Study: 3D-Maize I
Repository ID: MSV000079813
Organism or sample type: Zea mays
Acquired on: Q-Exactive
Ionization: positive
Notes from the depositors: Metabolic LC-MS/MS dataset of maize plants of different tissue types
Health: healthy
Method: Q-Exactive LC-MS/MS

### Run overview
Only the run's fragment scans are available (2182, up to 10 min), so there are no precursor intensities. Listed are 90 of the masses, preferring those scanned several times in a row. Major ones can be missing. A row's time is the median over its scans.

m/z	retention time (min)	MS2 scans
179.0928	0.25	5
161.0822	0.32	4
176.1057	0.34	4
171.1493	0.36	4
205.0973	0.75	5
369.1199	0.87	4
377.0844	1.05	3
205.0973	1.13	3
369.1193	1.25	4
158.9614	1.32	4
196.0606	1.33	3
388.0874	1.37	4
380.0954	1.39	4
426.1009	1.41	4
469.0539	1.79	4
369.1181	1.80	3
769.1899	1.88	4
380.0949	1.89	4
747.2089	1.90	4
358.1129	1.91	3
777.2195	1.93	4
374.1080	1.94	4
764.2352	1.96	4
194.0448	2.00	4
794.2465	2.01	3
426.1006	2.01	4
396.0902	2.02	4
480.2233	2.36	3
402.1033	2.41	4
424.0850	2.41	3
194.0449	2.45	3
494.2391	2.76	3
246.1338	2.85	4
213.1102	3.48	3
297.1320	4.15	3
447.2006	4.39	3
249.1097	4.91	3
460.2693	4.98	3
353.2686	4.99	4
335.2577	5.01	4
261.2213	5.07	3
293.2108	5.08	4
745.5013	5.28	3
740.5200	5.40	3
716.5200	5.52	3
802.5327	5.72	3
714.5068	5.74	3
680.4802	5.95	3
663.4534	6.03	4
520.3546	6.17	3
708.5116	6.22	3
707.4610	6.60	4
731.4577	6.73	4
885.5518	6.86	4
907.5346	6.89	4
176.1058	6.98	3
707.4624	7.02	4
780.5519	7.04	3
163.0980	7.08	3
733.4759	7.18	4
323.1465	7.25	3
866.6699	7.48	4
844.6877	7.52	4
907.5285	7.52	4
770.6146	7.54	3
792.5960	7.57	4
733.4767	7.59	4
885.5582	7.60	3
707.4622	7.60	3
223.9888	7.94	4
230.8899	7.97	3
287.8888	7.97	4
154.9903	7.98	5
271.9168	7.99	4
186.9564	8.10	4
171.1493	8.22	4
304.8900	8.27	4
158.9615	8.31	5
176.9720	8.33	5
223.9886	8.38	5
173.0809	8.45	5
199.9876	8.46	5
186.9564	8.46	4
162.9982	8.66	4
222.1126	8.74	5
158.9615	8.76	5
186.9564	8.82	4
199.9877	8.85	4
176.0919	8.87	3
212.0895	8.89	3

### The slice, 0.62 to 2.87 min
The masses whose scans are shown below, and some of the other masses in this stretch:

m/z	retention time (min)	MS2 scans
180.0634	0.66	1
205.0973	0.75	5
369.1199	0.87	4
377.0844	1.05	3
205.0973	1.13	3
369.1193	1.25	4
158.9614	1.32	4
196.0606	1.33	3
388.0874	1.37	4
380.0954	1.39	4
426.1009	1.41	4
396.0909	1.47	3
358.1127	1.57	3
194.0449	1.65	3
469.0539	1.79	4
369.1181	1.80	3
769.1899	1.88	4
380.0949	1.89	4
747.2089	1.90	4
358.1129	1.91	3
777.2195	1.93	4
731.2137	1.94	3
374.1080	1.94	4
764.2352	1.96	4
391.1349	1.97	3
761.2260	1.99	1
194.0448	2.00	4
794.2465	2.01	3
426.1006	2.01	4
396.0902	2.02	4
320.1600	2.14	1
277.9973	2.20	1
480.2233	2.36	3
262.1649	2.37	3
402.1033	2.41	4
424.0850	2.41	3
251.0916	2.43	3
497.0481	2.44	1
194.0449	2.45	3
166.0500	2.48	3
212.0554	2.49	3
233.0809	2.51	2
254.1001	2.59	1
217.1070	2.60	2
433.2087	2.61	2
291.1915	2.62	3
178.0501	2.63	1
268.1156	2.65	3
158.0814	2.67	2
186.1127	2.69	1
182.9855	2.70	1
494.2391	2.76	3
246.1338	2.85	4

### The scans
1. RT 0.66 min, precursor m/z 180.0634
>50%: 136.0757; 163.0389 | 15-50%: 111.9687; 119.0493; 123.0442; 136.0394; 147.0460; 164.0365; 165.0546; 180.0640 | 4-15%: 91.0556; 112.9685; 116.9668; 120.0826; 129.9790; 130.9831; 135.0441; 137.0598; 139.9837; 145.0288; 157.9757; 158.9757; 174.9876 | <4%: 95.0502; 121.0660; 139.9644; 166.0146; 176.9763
No confident match or formula.

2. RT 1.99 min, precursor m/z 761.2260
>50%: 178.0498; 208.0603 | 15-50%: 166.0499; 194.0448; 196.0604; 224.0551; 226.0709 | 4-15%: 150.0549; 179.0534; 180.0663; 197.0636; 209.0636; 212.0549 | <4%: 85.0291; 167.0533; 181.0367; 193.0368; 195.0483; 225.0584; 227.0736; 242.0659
By mass alone: 166.0499 C8H8NO3+, 150.0549 C8H8NO2+.

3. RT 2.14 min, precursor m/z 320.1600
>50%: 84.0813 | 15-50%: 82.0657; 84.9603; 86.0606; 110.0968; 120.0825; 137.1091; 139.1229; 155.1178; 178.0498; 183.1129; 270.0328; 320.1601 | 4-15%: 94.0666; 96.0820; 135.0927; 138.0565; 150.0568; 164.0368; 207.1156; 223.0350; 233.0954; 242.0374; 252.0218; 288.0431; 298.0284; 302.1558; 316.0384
By mass alone: 155.1178 C8H15N2O+, 139.1229 C8H15N2+, 110.0968 C7H12N+, 86.0606 C4H8NO+, 84.0813 C5H10N+, 82.0657 C5H8N+. Ranked ion formulas (unconfirmed): C16H22N3O4+ 0.09.

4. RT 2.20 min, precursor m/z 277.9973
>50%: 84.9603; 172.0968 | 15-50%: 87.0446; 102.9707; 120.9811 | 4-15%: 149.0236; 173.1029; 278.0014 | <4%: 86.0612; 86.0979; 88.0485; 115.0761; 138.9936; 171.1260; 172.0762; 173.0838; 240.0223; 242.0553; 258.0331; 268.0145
By mass alone: 87.0446 C4H7O2+.

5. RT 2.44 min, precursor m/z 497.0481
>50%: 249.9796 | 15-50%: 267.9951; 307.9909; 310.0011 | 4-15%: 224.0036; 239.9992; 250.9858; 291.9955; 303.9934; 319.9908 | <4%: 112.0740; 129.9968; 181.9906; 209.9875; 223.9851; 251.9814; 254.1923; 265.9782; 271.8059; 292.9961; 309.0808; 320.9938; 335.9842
Likely iron adduct ion: FeC18H21N2O11+.

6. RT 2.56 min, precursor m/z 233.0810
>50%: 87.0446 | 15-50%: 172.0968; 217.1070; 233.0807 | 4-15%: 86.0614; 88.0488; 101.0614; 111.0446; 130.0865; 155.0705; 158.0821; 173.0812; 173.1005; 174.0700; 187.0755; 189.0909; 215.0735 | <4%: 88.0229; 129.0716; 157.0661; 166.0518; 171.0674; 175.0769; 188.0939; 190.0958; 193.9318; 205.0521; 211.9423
Likely formula C13H12O4 ([M+H]+, ion C13H13O4+).
Candidates for C13H12O4 [M+H]+, with the chance of each: O=C1OCC2Cc3cc4c(cc3CC12)OCO4, p=21% | 5-(1,3-benzodioxol-5-yl)-4-methyl-3-methylideneoxolan-2-one, C=C1C(=O)OC(c2ccc3c(c2)OCO3)C1C, p=3% | something else, p=76%
Assigned peaks: 233.0807 precursor | 189.0909 C12H13O2+ (loss of CO2) | 187.0755 C12H11O2+ (loss of CH2O2) | 111.0446 C6H7O2+ (loss of C7H6O2) | 87.0446 C4H7O2+ (loss of C9H6O2)

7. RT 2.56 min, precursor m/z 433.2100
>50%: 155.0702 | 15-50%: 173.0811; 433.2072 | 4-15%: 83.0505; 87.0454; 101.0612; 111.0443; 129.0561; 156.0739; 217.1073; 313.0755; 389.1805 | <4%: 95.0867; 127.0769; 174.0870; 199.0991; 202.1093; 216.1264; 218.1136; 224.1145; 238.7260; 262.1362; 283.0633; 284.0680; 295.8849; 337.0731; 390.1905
By mass alone: 173.0811 C8H13O4+, 155.0702 C8H11O3+, 111.0443 C6H7O2+.

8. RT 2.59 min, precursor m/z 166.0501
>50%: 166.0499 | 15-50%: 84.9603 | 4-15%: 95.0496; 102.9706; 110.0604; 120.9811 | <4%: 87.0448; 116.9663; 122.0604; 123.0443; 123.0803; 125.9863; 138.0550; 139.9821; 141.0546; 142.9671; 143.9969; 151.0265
The ion is C8H8NO3+. Possibly formed in the source.

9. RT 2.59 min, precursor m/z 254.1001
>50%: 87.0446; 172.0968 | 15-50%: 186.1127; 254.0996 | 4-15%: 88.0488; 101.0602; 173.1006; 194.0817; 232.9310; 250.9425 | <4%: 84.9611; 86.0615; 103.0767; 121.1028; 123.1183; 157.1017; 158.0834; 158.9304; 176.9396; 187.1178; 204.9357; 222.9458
[M+Na]+ of C10H17NO5; best candidate, uncertain: 2-[acetyl(2-acetyloxyethyl)amino]ethyl acetate, CC(=O)OCCN(CCOC(C)=O)C(C)=O. Likely class: Carboxylic acids and derivatives.
Candidates for C10H17NO5 [M+Na]+, with the chance of each: 2-[acetyl(2-acetyloxyethyl)amino]ethyl acetate, CC(=O)OCCN(CCOC(C)=O)C(C)=O, p=64% | something else, p=36%
Assigned peaks: 254.0996 precursor | 194.0817 C10H12NO3+ | 186.1127 C9H16NO3+ (loss of CHNaO2) | 172.0968 C8H14NO3+ (loss of C2H3NaO2) | 101.0602 C5H9O2+ (loss of C5H8NNaO3) | 87.0446 C4H7O2+ (loss of C6H10NNaO3)

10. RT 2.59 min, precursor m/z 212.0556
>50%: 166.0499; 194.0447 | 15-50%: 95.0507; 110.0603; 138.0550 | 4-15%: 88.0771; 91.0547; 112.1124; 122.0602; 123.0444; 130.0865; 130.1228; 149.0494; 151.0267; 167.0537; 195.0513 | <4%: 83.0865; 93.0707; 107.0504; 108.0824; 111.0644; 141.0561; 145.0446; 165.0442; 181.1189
Likely DIMBOA, COc1ccc2c(c1)OC(O)C(=O)N2O (C9H9NO5, [M+H]+).
Candidates for C9H9NO5 [M+H]+, with the chance of each: DIMBOA, COc1ccc2c(c1)OC(O)C(=O)N2O, p=78% | something else, p=22%
Assigned peaks: 194.0447 C9H8NO4+ (loss of H2O) | 166.0499 C8H8NO3+ (loss of CH2O2) | 138.0550 C7H8NO2+ (loss of C2H2O3) | 123.0444 C7H7O2+ (loss of C2H3NO3) | 122.0602 C7H8NO+ (loss of C2H2O4) | 110.0603 C6H8NO+ (loss of C3H2O4) | 91.0547 C7H7+ (loss of C2H3NO5)

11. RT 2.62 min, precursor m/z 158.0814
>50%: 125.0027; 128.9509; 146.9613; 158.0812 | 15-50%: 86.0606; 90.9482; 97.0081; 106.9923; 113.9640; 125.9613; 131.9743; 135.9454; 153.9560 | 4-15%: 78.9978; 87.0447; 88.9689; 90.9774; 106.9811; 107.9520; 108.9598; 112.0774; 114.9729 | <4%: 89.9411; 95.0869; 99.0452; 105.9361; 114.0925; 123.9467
The ion is C7H12NO3+. This ion alone may not settle the call. Much of the strong signal is not assigned to this ion.

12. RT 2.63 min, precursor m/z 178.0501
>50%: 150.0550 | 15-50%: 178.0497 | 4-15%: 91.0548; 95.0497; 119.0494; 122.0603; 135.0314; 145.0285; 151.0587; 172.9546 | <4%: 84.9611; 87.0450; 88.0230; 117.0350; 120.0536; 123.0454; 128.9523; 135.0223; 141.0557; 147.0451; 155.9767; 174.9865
Likely formula C9H7NO3 ([M+H]+, ion C9H8NO3+).
Candidates for C9H7NO3 [M+H]+, with the chance of each: 5-Methoxyisatin, COc1ccc2c(c1)C(=O)C(=O)N2, p=18% | something else, p=82%
Assigned peaks: 178.0497 precursor | 150.0550 C8H8NO2+ (loss of CO) | 122.0603 C7H8NO+ (loss of C2O2) | 119.0494 C8H7O+ (loss of CHNO2) | 95.0497 C6H7O+ (loss of C3HNO2) | 91.0548 C7H7+ (loss of C2HNO3)

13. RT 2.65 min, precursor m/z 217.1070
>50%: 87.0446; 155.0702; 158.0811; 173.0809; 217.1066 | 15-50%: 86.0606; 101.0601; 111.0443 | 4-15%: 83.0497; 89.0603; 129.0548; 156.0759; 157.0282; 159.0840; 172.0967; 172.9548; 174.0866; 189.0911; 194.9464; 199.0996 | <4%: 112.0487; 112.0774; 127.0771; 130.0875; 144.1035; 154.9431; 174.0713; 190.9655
The ion is C10H17O5+. A better scan would help confirm this.
Assigned peaks: 217.1066 precursor | 173.0809 C8H13O4+ (loss of C2H4O) | 155.0702 C8H11O3+ (loss of C2H6O2) | 129.0548 C6H9O3+ (loss of C4H8O2) | 111.0443 C6H7O2+ (loss of C4H10O3) | 101.0601 C5H9O2+ (loss of C5H8O3) | 89.0603 C4H9O2+ (loss of C6H8O3) | 87.0446 C4H7O2+ (loss of C6H10O3) | 83.0497 C5H7O+ (loss of C5H10O4)

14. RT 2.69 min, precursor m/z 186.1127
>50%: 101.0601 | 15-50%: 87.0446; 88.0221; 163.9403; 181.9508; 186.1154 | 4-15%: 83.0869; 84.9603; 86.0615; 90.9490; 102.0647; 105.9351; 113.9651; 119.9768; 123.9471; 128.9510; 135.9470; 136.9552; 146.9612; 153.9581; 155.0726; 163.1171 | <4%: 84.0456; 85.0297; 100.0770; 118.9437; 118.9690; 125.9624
Ion formula probably C9H16NO3+.
Assigned peaks: 101.0601 C5H9O2+ (loss of C4H7NO) | 87.0446 C4H7O2+ (loss of C5H9NO)

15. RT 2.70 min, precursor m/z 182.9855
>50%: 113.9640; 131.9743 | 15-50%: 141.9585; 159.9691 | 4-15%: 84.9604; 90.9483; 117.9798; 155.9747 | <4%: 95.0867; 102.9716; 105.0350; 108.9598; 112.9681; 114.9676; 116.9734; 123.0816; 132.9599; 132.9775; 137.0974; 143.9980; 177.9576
Likely inorganic or metal-containing ion.

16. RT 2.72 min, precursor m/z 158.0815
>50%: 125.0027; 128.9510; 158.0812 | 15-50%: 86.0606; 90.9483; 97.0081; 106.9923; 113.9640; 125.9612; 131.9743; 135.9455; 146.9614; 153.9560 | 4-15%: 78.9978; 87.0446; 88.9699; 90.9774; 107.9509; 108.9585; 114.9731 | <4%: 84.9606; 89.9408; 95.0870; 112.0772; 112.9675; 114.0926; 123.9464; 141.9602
The ion is C7H12NO3+. This ion alone may not settle the call. Much of the strong signal is not assigned to this ion.

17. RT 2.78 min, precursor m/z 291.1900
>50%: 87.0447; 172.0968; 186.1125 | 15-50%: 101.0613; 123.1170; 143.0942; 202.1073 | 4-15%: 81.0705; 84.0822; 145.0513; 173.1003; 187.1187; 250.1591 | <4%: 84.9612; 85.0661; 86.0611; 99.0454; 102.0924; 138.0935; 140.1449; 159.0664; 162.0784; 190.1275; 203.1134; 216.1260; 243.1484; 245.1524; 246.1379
By mass alone: 172.0968 C8H14NO3+, 123.1170 C9H15+, 87.0447 C4H7O2+, 81.0705 C6H9+.

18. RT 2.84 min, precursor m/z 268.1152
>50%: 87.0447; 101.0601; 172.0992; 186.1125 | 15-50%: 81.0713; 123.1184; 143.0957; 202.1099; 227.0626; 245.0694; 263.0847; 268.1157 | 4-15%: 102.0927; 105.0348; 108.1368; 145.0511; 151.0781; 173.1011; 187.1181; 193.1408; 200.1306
Ion formula probably C11H19NNaO5+. This ion alone may not settle the call.

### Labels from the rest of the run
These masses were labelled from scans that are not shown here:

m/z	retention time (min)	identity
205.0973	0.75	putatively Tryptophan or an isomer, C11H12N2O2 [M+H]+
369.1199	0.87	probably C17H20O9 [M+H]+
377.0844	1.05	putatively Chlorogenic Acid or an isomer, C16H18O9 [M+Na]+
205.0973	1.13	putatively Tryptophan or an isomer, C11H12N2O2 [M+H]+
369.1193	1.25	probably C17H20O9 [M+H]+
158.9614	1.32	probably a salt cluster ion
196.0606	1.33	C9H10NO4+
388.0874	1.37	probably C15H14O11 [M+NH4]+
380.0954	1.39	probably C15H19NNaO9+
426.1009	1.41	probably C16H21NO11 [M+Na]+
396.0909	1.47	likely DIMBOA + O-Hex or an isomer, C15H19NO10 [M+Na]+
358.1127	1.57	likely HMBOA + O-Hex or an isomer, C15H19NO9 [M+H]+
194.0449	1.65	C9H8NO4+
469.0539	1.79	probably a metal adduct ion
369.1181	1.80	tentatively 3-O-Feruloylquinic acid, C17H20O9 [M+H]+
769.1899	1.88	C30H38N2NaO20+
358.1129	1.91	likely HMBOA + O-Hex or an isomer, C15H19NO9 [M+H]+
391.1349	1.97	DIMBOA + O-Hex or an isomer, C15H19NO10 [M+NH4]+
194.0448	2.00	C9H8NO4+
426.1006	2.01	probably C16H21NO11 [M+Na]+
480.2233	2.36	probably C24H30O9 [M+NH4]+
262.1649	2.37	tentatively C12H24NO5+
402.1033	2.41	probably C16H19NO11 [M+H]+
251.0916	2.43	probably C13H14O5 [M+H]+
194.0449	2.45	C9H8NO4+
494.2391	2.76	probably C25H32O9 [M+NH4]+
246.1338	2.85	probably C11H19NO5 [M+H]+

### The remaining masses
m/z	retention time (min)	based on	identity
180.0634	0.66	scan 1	unknown
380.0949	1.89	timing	probably [M+Na]+ of the molecule that gives 358.1129 (likely HMBOA + O-Hex or an isomer)
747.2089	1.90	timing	probably [2M+H]+ of the molecule that gives 391.1349 (DIMBOA + O-Hex or an isomer)
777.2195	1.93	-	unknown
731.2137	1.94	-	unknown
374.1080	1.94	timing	probably [M+H]+ of the molecule that gives 391.1349 (DIMBOA + O-Hex or an isomer)
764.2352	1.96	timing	probably [2M+NH4]+ of the molecule that gives 391.1349 (DIMBOA + O-Hex or an isomer)
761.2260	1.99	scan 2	unknown
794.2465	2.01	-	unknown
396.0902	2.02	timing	probably [M+Na]+ of the molecule that gives 391.1349 (DIMBOA + O-Hex or an isomer)
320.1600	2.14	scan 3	unknown
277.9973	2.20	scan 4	unknown
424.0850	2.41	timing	probably [M+Na]+ of the molecule that gives 402.1033 (C16H19NO11)
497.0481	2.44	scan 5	probably an iron adduct ion
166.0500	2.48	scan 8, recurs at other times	probably C8H8NO3+ (perhaps background, or a peak's tail)
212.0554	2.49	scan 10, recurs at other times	likely DIMBOA, C9H9NO5 [M+H]+ (perhaps background, or a peak's tail)
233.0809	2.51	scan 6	probably C13H12O4 [M+H]+
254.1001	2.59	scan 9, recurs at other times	tentatively 2-[acetyl(2-acetyloxyethyl)amino]ethyl acetate, C10H17NO5 [M+Na]+, usually a lab contaminant (perhaps background, or a peak's tail)
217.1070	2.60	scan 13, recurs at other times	probably C10H17O5+ (perhaps background, or a peak's tail)
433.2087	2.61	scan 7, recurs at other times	unknown (perhaps background, or a peak's tail)
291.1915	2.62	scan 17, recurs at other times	unknown (perhaps background, or a peak's tail)
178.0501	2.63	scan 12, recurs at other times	probably C9H7NO3 [M+H]+ (perhaps background, or a peak's tail)
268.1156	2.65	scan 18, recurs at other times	tentatively C11H19NNaO5+ (perhaps background, or a peak's tail)
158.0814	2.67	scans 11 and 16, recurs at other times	probably C7H12NO3+ (the spectrum may be mixed) (perhaps background, or a peak's tail)
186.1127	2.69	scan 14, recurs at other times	tentatively C9H16NO3+ (perhaps background, or a peak's tail)
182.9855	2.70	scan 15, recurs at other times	probably an inorganic or metal-containing ion (perhaps background, or a peak's tail)

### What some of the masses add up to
- At 1.91 min, 2 masses probably come from one molecule, likely HMBOA + O-Hex or an isomer (C15H19NO9): 358.1129 [M+H]+ and 380.0949 [M+Na]+.
- At 1.97 min, 5 masses probably come from one molecule, DIMBOA + O-Hex or an isomer (C15H19NO10): 391.1349 [M+NH4]+, 374.1080 [M+H]+, 396.0902 [M+Na]+, 747.2089 [2M+H]+ and 764.2352 [2M+NH4]+.
- At 2.41 min, 2 masses probably come from one molecule, C16H19NO11: 402.1033 [M+H]+ and 424.0850 [M+Na]+.